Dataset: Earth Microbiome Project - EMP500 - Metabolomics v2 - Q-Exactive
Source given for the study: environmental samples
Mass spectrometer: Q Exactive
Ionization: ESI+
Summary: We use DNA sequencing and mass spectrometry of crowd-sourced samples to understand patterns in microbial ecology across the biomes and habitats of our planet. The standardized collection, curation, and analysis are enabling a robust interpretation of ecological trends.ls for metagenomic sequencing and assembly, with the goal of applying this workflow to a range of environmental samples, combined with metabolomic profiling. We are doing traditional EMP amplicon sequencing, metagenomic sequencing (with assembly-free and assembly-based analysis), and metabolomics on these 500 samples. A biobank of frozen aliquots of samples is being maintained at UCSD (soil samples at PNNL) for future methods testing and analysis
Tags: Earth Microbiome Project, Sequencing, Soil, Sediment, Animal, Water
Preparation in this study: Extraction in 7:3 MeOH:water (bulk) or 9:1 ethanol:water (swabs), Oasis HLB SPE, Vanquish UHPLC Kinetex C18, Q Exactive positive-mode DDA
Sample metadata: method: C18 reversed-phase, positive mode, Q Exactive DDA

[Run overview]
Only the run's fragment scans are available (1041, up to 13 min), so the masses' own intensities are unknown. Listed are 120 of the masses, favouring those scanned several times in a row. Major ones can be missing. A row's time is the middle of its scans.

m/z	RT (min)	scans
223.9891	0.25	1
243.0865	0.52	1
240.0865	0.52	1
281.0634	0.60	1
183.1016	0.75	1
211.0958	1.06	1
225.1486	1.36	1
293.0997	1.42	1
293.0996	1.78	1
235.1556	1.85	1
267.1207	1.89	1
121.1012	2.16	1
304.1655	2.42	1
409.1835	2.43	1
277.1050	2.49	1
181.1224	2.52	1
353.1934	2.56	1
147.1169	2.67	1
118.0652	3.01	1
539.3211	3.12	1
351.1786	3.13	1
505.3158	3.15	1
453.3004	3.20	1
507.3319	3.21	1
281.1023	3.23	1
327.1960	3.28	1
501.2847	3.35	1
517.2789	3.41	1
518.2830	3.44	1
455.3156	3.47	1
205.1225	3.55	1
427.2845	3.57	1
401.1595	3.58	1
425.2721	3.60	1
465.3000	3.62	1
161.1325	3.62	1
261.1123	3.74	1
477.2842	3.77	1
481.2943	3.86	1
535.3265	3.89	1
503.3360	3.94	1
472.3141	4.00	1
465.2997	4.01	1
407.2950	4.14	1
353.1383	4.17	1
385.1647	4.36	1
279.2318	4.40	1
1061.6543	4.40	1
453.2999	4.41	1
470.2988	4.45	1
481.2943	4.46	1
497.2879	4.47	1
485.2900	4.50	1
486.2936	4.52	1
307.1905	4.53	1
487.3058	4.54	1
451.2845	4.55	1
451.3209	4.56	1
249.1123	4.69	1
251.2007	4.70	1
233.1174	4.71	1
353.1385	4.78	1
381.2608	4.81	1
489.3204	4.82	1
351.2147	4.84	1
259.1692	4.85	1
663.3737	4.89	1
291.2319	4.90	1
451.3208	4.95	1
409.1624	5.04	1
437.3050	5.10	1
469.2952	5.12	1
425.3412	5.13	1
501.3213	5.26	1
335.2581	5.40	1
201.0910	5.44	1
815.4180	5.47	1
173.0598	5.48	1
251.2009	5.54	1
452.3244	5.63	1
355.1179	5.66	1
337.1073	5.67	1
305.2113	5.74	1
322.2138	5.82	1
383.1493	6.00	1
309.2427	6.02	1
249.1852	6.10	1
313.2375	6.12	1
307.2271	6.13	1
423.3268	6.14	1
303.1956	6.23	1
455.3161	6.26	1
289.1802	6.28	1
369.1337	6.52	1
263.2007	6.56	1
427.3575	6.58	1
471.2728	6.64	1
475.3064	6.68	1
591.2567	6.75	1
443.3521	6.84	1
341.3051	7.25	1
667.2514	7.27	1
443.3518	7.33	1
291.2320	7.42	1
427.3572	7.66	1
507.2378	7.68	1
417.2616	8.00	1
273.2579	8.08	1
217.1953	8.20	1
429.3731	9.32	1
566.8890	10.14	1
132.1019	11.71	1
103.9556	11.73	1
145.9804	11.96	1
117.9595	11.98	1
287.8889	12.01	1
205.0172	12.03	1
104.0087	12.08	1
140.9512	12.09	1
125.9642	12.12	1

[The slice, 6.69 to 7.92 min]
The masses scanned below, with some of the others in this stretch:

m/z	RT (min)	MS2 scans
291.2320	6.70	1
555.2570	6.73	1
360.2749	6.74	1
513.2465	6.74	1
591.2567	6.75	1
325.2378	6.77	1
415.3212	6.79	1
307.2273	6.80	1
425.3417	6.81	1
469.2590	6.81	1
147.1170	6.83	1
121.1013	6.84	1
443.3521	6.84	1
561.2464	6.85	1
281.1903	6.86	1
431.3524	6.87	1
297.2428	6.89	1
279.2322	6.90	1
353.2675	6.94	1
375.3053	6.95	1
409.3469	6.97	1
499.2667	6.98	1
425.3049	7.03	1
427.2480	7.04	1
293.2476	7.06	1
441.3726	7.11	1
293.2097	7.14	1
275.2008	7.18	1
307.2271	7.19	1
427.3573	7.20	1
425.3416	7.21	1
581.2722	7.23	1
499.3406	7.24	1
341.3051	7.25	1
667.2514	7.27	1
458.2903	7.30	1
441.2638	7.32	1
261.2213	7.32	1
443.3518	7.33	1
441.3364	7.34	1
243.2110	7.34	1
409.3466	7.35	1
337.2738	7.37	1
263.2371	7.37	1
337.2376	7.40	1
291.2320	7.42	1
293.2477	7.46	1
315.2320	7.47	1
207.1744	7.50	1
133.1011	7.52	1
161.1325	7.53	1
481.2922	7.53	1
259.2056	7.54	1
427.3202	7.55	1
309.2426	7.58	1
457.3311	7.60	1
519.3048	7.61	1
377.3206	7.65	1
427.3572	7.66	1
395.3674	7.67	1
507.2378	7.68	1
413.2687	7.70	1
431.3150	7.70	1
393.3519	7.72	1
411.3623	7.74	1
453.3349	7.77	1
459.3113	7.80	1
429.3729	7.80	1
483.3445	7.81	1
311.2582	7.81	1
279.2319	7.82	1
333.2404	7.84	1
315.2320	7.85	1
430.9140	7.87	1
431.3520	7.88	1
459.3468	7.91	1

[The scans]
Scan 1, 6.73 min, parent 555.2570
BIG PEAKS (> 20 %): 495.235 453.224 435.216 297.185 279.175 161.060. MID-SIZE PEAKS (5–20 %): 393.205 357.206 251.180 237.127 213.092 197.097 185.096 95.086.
Ion formula probably C29H40NaO9+.
Peak assignments: 95.086 C7H11+; 161.060 C10H9O2+; 185.096 C13H13O+; 197.097 C14H13O+; 213.092 C14H13O2+; 237.127 C17H17O+; 251.180 C19H23+; 279.175 C20H23O+; 297.185 C20H25O2+; 357.206 C22H29O4+; 393.205 C23H30NaO4+; 453.224 C25H34NaO6+; 495.235 C27H36NaO7+

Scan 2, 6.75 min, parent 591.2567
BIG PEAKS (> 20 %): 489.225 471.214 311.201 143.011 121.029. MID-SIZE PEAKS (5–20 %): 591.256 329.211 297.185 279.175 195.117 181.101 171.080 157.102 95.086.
Fragments with one fitting formula: 171.080 C12H11O+, 95.086 C7H11+.

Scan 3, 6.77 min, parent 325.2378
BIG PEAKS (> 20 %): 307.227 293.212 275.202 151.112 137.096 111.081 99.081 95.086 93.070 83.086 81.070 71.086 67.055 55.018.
A weak lead: FA 18:3;O2 methyl ester, C19H32O4, [M+H]+.
Peak assignments: 55.018 C3H3O+; 67.055 C5H7+; 71.086 C5H11+; 81.070 C6H9+; 83.086 C6H11+; 93.070 C7H9+; 95.086 C7H11+; 99.081 C6H11O+; 111.081 C7H11O+; 137.096 C9H13O+; 151.112 C10H15O+; 275.202 C18H27O2+; 293.212 C18H29O3+; 307.227 C19H31O3+

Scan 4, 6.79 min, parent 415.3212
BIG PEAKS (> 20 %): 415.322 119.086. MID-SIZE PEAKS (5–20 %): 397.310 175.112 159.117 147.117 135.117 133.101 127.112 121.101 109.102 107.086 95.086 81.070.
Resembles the [M+H-H2O]+ spectrum of 24-oxocholesterol (LMST01010133) (CC(C)C(=O)CCC(C)C1CCC2C3CC=C4CC(O)CCC4(C)C3CCC12C, m/z 383.3308); the precursor differs by +O2. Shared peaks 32, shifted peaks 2. Ion formula C27H43O3+. Probably two more oxygens; the site is not known. Treat the relationship as a lead only.
Peak assignments: 81.070 C6H9+; 95.086 C7H11+; 107.086 C8H11+; 109.102 C8H13+; 119.086 C9H11+; 127.112 C8H15O+; 397.310 C27H41O2+; 415.322 C27H43O3+ (precursor)

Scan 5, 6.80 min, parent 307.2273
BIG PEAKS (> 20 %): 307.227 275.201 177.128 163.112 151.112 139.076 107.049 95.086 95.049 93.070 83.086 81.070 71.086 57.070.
Elutes with scan 3, and together they fit one molecule, C19H32O4, as [M+H]+ there and [M+H-H2O]+ here. That would make the ion C19H31O3+.
Peak assignments: 71.086 C5H11+; 81.070 C6H9+; 83.086 C6H11+; 93.070 C7H9+; 95.049 C6H7O+; 95.086 C7H11+; 107.049 C7H7O+; 151.112 C10H15O+; 163.112 C11H15O+; 177.128 C12H17O+; 275.201 C18H27O2+; 307.227 C19H31O3+ (precursor)

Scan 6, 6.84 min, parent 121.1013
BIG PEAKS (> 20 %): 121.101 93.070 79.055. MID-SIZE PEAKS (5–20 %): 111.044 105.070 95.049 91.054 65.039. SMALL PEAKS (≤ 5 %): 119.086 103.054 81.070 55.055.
Composition C9H13+; not identified further.
Peak assignments: 55.055 C4H7+; 65.039 C5H5+; 79.055 C6H7+; 91.054 C7H7+; 93.070 C7H9+; 105.070 C8H9+

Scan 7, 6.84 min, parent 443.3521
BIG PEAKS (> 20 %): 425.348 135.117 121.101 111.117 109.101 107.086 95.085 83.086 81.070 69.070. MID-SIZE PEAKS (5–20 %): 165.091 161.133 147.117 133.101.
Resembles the [M+H]+ spectrum of Ergosterol peroxide (CC(C)C(C)C=CC(C)C1CCC2C1(C)CCC1C23C=CC2(CC(O)CCC12C)OO3, m/z 429.3363); the precursor differs by +CH2. 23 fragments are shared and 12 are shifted. So [M+H]+ of C29H46O3. Most simply one more CH2 (methylated form or homolog), position undetermined. Treat the relationship as a lead only.
Peak assignments: 69.070 C5H9+; 81.070 C6H9+; 83.086 C6H11+; 95.085 C7H11+; 107.086 C8H11+; 109.101 C8H13+; 111.117 C8H15+

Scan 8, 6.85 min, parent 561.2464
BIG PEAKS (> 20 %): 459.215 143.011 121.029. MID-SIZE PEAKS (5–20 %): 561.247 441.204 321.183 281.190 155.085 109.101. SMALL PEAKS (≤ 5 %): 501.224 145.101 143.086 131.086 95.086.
Likely formula C31H38O8 ([M+Na]+, ion C31H38NaO8+).
Peak assignments: 95.086 C7H11+; 109.101 C8H13+; 121.029 C7H5O2+; 143.011 C7H4NaO2+; 143.086 C11H11+; 155.085 C12H11+; 281.190 C20H25O+; 321.183 C20H26NaO2+; 441.204 C27H30NaO4+; 459.215 C27H32NaO5+; 501.224 C29H34NaO6+; 561.247 C31H38NaO8+ (precursor)
Structure candidates for C31H38O8 [M+Na]+, most likely first: C=CC(=C)CCC1(C)C(C)CCC23C(=CC(OC(=O)c4ccc(O)cc4)CC12)C(OC(C)=O)OC3OC(C)=O (in silico), p=0.11; other, p=0.89

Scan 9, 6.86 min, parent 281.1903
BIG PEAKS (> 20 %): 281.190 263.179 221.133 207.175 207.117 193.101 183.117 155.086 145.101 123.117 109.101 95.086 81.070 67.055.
Composition C20H25O+; not identified further.
Peak assignments: 67.055 C5H7+; 81.070 C6H9+; 95.086 C7H11+; 109.101 C8H13+; 123.117 C9H15+; 155.086 C12H11+; 183.117 C14H15+; 193.101 C15H13+; 207.117 C16H15+; 221.133 C17H17+; 263.179 C20H23+; 281.190 C20H25O+ (precursor)

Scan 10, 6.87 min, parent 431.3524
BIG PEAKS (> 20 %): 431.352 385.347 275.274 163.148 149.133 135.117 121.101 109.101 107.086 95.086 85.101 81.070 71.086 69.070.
Composition C28H47O3+; not identified further.
Peak assignments: 69.070 C5H9+; 71.086 C5H11+; 81.070 C6H9+; 85.101 C6H13+; 95.086 C7H11+; 107.086 C8H11+; 109.101 C8H13+; 149.133 C11H17+; 163.148 C12H19+; 275.274 C20H35+; 385.347 C27H45O+; 431.352 C28H47O3+ (precursor)

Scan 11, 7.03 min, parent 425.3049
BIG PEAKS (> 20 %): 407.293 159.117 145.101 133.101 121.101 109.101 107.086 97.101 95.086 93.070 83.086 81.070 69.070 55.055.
Level 3: related to the [M+H-H2O]+ ion of enoxolone, CC1(C(=O)O)CCC2(C)CCC3(C)C(=CC(=O)C4C5(C)CCC(O)C(C)(C)C5CCC43C)C2C1, with -C2H4 (-28.0313 Da). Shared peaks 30, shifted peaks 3. Ion formula C28H41O3+. The scaffold is a hypothesis.
Peak assignments: 55.055 C4H7+; 69.070 C5H9+; 81.070 C6H9+; 83.086 C6H11+; 93.070 C7H9+; 95.086 C7H11+; 107.086 C8H11+; 109.101 C8H13+; 407.293 C28H39O2+

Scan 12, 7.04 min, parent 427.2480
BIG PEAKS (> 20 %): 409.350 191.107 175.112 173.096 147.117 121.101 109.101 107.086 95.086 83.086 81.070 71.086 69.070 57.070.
Ion formula probably C26H35O5+.
Peak assignments: 57.070 C4H9+; 69.070 C5H9+; 71.086 C5H11+; 81.070 C6H9+; 83.086 C6H11+; 95.086 C7H11+; 107.086 C8H11+; 109.101 C8H13+; 173.096 C12H13O+; 175.112 C12H15O+; 191.107 C12H15O2+

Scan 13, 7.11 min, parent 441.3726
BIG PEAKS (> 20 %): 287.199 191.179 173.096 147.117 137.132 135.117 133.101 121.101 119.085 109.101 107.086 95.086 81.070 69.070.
Likely formula C30H48O2 ([M+H]+, ion C30H49O2+).
Peak assignments: 69.070 C5H9+; 81.070 C6H9+; 95.086 C7H11+; 107.086 C8H11+; 109.101 C8H13+; 119.085 C9H11+; 137.132 C10H17+; 173.096 C12H13O+; 191.179 C14H23+
Structure candidates for C30H48O2 [M+H]+, most likely first: allobetulone, CC1(C)CCC23CCC4(C)C(CCC5C6(C)CCC(=O)C(C)(C)C6CCC54C)C2C1OC3, p=0.08; Canophyllal, CC1C(=O)CCC2C1(C)CCC1C2(C)CCC2(C)C3CC(C)(C)CCC3(C=O)CCC12C, p=0.06; other, p=0.86

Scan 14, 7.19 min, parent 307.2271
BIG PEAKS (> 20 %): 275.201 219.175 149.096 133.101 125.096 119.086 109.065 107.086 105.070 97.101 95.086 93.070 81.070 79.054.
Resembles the [M+H-H2O]+ spectrum of FA 18:3;O2 (m/z 293.2111); the precursor differs by +CH2. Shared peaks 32, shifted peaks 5. That gives C19H31O3+. Suggests one more CH2 (methylated form or homolog). The scaffold is a hypothesis.
Peak assignments: 79.054 C6H7+; 81.070 C6H9+; 93.070 C7H9+; 95.086 C7H11+; 97.101 C7H13+; 105.070 C8H9+; 107.086 C8H11+; 109.065 C7H9O+; 119.086 C9H11+; 125.096 C8H13O+; 149.096 C10H13O+; 275.201 C18H27O2+

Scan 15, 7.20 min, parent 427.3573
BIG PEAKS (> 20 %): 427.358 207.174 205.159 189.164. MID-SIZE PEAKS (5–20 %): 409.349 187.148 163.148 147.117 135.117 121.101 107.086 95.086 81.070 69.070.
Composition C29H47O2+; not identified further. Likely class: Prenol lipids.
Peak assignments: 69.070 C5H9+; 81.070 C6H9+; 95.086 C7H11+; 107.086 C8H11+; 163.148 C12H19+; 187.148 C14H19+; 189.164 C14H21+; 205.159 C14H21O+; 207.174 C14H23O+; 427.358 C29H47O2+ (precursor)

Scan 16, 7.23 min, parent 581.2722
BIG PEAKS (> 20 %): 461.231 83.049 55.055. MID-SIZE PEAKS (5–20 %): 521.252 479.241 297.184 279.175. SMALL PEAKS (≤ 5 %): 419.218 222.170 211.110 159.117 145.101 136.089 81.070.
Ion formula probably C31H42NaO9+.
Peak assignments: 55.055 C4H7+; 83.049 C5H7O+; 279.175 C20H23O+; 297.184 C20H25O2+; 461.231 C27H34NaO5+; 479.241 C27H36NaO6+; 521.252 C29H38NaO7+

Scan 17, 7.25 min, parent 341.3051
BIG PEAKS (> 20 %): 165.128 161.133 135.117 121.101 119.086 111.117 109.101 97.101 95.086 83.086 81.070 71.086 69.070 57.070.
Level 3: related to the [M+H]+ ion of Methyl 12-hydroxyoctadecanoate, CCCCCCC(O)CCCCCCCCCCC(=O)OC, with +C2H2 (+26.0157 Da). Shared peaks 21, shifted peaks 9. Formula C21H40O3, [M+H]+. Reads as C2H2 more (two carbons and a double bond). Treat the relationship as a lead only.
Peak assignments: 57.070 C4H9+; 69.070 C5H9+; 71.086 C5H11+; 81.070 C6H9+; 83.086 C6H11+; 95.086 C7H11+; 97.101 C7H13+; 109.101 C8H13+; 111.117 C8H15+; 119.086 C9H11+; 165.128 C11H17O+

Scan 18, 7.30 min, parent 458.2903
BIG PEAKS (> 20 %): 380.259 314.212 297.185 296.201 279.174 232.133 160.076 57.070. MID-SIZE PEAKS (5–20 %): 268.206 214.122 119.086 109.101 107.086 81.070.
Composition C27H40NO5+; not identified further.
Peak assignments: 57.070 C4H9+; 81.070 C6H9+; 107.086 C8H11+; 109.101 C8H13+; 119.086 C9H11+; 160.076 C10H10NO+; 214.122 C14H16NO+; 232.133 C14H18NO2+; 268.206 C19H26N+; 279.174 C20H23O+; 296.201 C20H26NO+; 297.185 C20H25O2+; 314.212 C20H28NO2+; 380.259 C25H34NO2+

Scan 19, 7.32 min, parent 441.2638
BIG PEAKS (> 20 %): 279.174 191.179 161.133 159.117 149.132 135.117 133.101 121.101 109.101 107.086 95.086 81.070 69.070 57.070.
Ion formula probably C27H37O5+.
Peak assignments: 57.070 C4H9+; 69.070 C5H9+; 81.070 C6H9+; 95.086 C7H11+; 107.086 C8H11+; 109.101 C8H13+; 149.132 C11H17+; 191.179 C14H23+; 279.174 C20H23O+

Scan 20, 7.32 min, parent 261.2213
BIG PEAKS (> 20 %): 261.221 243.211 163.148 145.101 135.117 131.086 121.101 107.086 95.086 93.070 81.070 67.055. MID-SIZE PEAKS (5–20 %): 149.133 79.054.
A weak lead: FA 18:3, C18H30O2, [M+H-H2O]+.
Peak assignments: 67.055 C5H7+; 79.054 C6H7+; 81.070 C6H9+; 93.070 C7H9+; 95.086 C7H11+; 107.086 C8H11+; 149.133 C11H17+; 163.148 C12H19+; 243.211 C18H27+; 261.221 C18H29O+ (precursor)

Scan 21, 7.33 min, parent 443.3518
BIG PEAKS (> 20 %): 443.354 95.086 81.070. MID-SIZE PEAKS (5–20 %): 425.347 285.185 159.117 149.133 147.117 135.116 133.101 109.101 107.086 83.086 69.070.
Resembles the [M+H-H2O]+ spectrum of cholestan-6-oxo-3,5-diol (LMST01010126) (CC(C)CCCC(C)C1CCC2C3CC(=O)C4(O)CC(O)CCC4(C)C3CCC12C, m/z 401.3414); the precursor differs by +C2H2O. 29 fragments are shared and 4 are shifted. That gives C29H47O3+. The scaffold is a hypothesis.
Peak assignments: 69.070 C5H9+; 81.070 C6H9+; 83.086 C6H11+; 95.086 C7H11+; 107.086 C8H11+; 109.101 C8H13+; 149.133 C11H17+; 443.354 C29H47O3+ (precursor)

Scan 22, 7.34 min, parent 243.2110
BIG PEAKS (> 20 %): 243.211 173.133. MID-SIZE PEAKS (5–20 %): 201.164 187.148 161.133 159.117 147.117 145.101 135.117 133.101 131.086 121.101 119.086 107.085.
Appears at about the same time as scan 20, and the two masses fit one molecule, C18H30O2, as [M+H-H2O]+ there and [M+H-2H2O]+ here. That would make the ion C18H27+.
Peak assignments: 107.085 C8H11+; 119.086 C9H11+; 187.148 C14H19+; 201.164 C15H21+; 243.211 C18H27+ (precursor)

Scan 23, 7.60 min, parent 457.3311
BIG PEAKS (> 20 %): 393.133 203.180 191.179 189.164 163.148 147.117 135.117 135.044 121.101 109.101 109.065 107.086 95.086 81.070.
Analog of Ursolic acid 3-acetate (CC(=O)OC1CCC2(C)C(CCC3(C)C2CC=C2C4C(C)C(C)CCC4(C(=O)O)CCC23C)C1(C)C); mass difference -42.0470, -C3H6. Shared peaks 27, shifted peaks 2. So [M+H]+ of C29H44O4. The formula is firmer than the structure.
Peak assignments: 81.070 C6H9+; 95.086 C7H11+; 107.086 C8H11+; 109.101 C8H13+; 163.148 C12H19+; 189.164 C14H21+; 191.179 C14H23+; 203.180 C15H23+

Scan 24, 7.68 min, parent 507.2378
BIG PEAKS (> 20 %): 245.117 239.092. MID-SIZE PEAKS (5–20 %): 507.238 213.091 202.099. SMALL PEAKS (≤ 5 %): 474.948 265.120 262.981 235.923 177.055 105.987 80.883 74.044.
Ion formula probably C30H35O7+.
Peak assignments: 177.055 C10H9O3+; 213.091 C14H13O2+; 239.092 C12H15O5+; 245.117 C15H17O3+; 507.238 C30H35O7+ (precursor)

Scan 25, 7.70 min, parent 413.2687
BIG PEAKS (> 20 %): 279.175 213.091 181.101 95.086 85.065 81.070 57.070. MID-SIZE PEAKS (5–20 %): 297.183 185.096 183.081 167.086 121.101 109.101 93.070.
Ion formula probably C26H37O4+.
Peak assignments: 57.070 C4H9+; 81.070 C6H9+; 85.065 C5H9O+; 93.070 C7H9+; 95.086 C7H11+; 109.101 C8H13+; 167.086 C13H11+; 181.101 C14H13+; 183.081 C13H11O+; 185.096 C13H13O+; 213.091 C14H13O2+; 279.175 C20H23O+

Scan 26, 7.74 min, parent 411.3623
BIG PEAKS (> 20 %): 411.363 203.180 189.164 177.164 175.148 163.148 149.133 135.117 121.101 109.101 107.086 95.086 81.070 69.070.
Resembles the [M+H-H2O]+ spectrum of Katonic acid methyl ester (COC(=O)C1(C)CCC2(C)CCC3(C)C(=CCC4C5(C)CCC(O)C(C)(C)C5CCC43C)C2C1, m/z 453.3727); the precursor differs by -C2H2O. 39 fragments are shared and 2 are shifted. That gives C29H47O+.
Peak assignments: 69.070 C5H9+; 81.070 C6H9+; 95.086 C7H11+; 107.086 C8H11+; 109.101 C8H13+; 149.133 C11H17+; 163.148 C12H19+; 175.148 C13H19+; 177.164 C13H21+; 189.164 C14H21+; 203.180 C15H23+; 411.363 C29H47O+ (precursor)

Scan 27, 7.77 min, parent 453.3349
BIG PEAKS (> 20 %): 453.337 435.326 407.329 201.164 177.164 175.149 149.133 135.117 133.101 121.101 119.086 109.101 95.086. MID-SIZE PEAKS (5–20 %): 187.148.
Mass differences fit CH2O2 to 407.329. Candidate ion formulas, none certain: C23H50O6P+, score 0.68. Under C23H50O6P+: fragment formulas: 407.329 C22H48O4P+, 201.164 C15H21+, 187.148 C14H19+, 177.164 C13H21+, 175.149 C13H19+, 149.133 C11H17+, 119.086 C9H11+, 109.101 C8H13+, 95.086 C7H11+.

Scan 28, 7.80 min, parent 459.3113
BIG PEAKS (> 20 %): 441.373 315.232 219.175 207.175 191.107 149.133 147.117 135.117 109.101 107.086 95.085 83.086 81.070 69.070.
[M+H]+ of C28H42O5; a weak lead is Chaxine B, CC(C)C(C)C=CC(C)C1CCC2C(=CC(=O)OC3(C)CCC(O)CC3=O)C(=O)CCC21C or something close to it. Likely class: Prenol lipids.
Peak assignments: 69.070 C5H9+; 81.070 C6H9+; 83.086 C6H11+; 95.085 C7H11+; 107.086 C8H11+; 109.101 C8H13+; 149.133 C11H17+; 191.107 C12H15O2+; 207.175 C14H23O+; 219.175 C15H23O+; 315.232 C21H31O2+
Structure candidates for C28H42O5 [M+H]+, most likely first: Chaxine B, CC(C)C(C)C=CC(C)C1CCC2C(=CC(=O)OC3(C)CCC(O)CC3=O)C(=O)CCC21C, p=0.41; CC(C)C(C)C=CC(C)C1CCC2C(=CC(=O)OC3CCC(C)(O)C(=O)C3)C(=O)CCC21C, p=0.16; other, p=0.43

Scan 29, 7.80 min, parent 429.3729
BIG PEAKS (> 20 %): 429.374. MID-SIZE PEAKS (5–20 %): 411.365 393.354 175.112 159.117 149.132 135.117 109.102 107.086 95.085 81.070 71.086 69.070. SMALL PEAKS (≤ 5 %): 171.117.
[M+H]+ of C29H48O2; a weak lead is CCC(CCC(C)C1CCC2C3C(=O)C=C4CC(O)CCC4(C)C3CCC12C)C(C)C or something close to it.
Peak assignments: 69.070 C5H9+; 71.086 C5H11+; 81.070 C6H9+; 95.085 C7H11+; 107.086 C8H11+; 109.102 C8H13+; 149.132 C11H17+; 175.112 C12H15O+; 429.374 C29H49O2+ (precursor)
Structure candidates for C29H48O2 [M+H]+, most likely first: CCC(CCC(C)C1CCC2C3C(=O)C=C4CC(O)CCC4(C)C3CCC12C)C(C)C, p=0.27; Stigmastane-3,6-dione, CCC(CCC(C)C1CCC2C3CC(=O)C4CC(=O)CCC4(C)C3CCC12C)C(C)C, p=0.08; CCC(CCC(C)C1CCC2C3C(C=O)=C4CC(O)CCC4(C)C3CCC12C)C(C)C, p=0.04; CCC(CCC(C)C1CCC2C3C(=O)C(=O)C4CCCCC4(C)C3CCC12C)C(C)C, p=0.03; other, p=0.58

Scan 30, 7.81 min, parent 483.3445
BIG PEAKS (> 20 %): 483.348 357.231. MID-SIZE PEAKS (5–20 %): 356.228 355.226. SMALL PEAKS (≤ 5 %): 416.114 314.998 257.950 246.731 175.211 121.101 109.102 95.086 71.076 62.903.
Fragments with one fitting formula: 95.086 C7H11+.

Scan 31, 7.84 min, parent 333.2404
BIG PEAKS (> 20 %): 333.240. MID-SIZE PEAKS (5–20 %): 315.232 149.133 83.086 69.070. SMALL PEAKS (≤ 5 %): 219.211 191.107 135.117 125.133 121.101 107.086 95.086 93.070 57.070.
Likely formula C19H34O3 ([M+Na]+, ion C19H34NaO3+). Another ion of the same compound would help confirm this.
Peak assignments: 57.070 C4H9+; 69.070 C5H9+; 83.086 C6H11+; 93.070 C7H9+; 95.086 C7H11+; 107.086 C8H11+; 125.133 C9H17+; 149.133 C11H17+; 219.211 C16H27+; 333.240 C19H34NaO3+ (precursor)

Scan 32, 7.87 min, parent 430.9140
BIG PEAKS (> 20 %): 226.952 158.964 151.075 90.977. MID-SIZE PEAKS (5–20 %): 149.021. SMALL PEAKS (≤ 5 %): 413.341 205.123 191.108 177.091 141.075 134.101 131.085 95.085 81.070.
Likely salt cluster ion.

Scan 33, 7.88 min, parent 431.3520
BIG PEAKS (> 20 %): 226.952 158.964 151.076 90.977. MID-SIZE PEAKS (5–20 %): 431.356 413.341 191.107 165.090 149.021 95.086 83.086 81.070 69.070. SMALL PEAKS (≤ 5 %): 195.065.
Composition C28H47O3+; not identified further. A better scan would help confirm this. Much of the strong signal is not assigned to this ion.

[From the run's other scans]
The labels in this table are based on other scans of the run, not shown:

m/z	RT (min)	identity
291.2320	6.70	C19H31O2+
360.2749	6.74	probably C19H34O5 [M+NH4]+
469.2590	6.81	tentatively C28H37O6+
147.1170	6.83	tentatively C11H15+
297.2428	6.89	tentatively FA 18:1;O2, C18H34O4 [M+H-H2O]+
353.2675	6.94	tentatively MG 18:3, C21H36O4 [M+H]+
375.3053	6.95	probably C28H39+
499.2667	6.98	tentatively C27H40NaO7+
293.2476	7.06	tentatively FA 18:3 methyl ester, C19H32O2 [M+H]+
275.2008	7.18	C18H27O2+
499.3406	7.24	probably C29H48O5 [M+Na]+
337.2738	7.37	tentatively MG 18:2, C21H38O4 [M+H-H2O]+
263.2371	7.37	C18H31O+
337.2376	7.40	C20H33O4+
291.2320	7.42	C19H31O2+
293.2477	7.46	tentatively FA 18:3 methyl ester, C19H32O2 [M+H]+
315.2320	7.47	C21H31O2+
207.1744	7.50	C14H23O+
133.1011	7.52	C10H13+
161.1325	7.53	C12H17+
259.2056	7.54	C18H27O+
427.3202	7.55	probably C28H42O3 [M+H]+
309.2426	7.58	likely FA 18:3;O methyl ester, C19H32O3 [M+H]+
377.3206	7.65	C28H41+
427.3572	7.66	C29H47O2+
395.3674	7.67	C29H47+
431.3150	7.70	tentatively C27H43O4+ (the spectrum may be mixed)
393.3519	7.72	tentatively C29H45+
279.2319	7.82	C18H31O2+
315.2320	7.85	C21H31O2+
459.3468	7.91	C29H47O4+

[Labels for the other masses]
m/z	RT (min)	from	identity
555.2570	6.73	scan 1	tentatively C29H40NaO9+
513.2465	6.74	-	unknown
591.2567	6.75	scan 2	unknown
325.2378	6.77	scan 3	tentatively FA 18:3;O2 methyl ester, C19H32O4 [M+H]+
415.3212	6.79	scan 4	C27H43O3+
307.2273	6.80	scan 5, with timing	probably [M+H-H2O]+ of the molecule that gives 325.2378 (tentatively FA 18:3;O2 methyl ester)
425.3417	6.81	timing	probably [M+H-H2O]+ of the molecule that gives 443.3521 (C29H46O3)
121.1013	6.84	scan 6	C9H13+
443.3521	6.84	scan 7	probably C29H46O3 [M+H]+
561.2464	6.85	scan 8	probably C31H38O8 [M+Na]+
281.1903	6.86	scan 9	C20H25O+
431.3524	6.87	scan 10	C28H47O3+
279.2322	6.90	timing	probably [M+H-2H2O]+ of the molecule that gives 297.2428 (tentatively FA 18:1;O2)
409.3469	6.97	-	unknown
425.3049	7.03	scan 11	C28H41O3+
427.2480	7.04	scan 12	tentatively C26H35O5+
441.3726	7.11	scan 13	probably C30H48O2 [M+H]+
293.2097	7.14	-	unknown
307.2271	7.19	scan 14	C19H31O3+
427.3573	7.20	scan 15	C29H47O2+
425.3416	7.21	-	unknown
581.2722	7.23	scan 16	tentatively C31H42NaO9+
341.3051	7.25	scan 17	probably C21H40O3 [M+H]+
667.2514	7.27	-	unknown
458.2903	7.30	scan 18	C27H40NO5+
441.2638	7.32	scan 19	tentatively C27H37O5+
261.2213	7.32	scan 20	tentatively FA 18:3, C18H30O2 [M+H-H2O]+
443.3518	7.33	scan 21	C29H47O3+
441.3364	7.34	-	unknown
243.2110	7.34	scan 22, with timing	probably [M+H-2H2O]+ of the molecule that gives 261.2213 (tentatively FA 18:3)
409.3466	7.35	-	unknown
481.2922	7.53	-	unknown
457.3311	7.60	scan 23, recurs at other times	probably C29H44O4 [M+H]+ (perhaps background, or a peak's tail)
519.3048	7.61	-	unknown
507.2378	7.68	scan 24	tentatively C30H35O7+
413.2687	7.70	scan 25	tentatively C26H37O4+
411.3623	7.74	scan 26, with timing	probably [M+H-H2O]+ of the molecule that gives 429.3729 (C29H48O2)
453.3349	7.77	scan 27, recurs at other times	unknown (perhaps background, or a peak's tail)
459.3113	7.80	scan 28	tentatively Chaxine B or an isomer, C28H42O5 [M+H]+
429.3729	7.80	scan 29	tentatively CCC(CCC(C)C1CCC2C3C(=O)C=C4CC(O)CCC4(C)C3CCC12C)C(C)C or an isomer, C29H48O2 [M+H]+
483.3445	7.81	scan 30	unknown
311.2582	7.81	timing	probably [M+H]+ of the molecule that gives 333.2404 (C19H34O3)
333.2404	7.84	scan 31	probably C19H34O3 [M+Na]+
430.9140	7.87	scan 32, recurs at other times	probably a salt cluster ion (perhaps background, or a peak's tail)
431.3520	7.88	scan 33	probably C28H47O3+ (the spectrum may be mixed)

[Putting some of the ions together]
- At 6.77 min, 2 masses probably come from one molecule, tentatively FA 18:3;O2 methyl ester (C19H32O4): 325.2378 [M+H]+ and 307.2273 [M+H-H2O]+.
- At 6.84 min, 2 masses probably come from one molecule, C29H46O3: 443.3521 [M+H]+ and 425.3417 [M+H-H2O]+.
- At 6.89 min, 2 masses probably come from one molecule, tentatively FA 18:1;O2 (C18H34O4): 297.2428 [M+H-H2O]+ and 279.2322 [M+H-2H2O]+.
- At 7.32 min, 2 masses probably come from one molecule, tentatively FA 18:3 (C18H30O2): 261.2213 [M+H-H2O]+ and 243.2110 [M+H-2H2O]+.
- At 7.80 min, 2 masses probably come from one molecule, tentatively CCC(CCC(C)C1CCC2C3C(=O)C=C4CC(O)CCC4(C)C3CCC12C)C(C)C or an isomer (C29H48O2): 429.3729 [M+H]+ and 411.3623 [M+H-H2O]+.
- At 7.84 min, 2 masses probably come from one molecule, C19H34O3: 333.2404 [M+Na]+ and 311.2582 [M+H]+.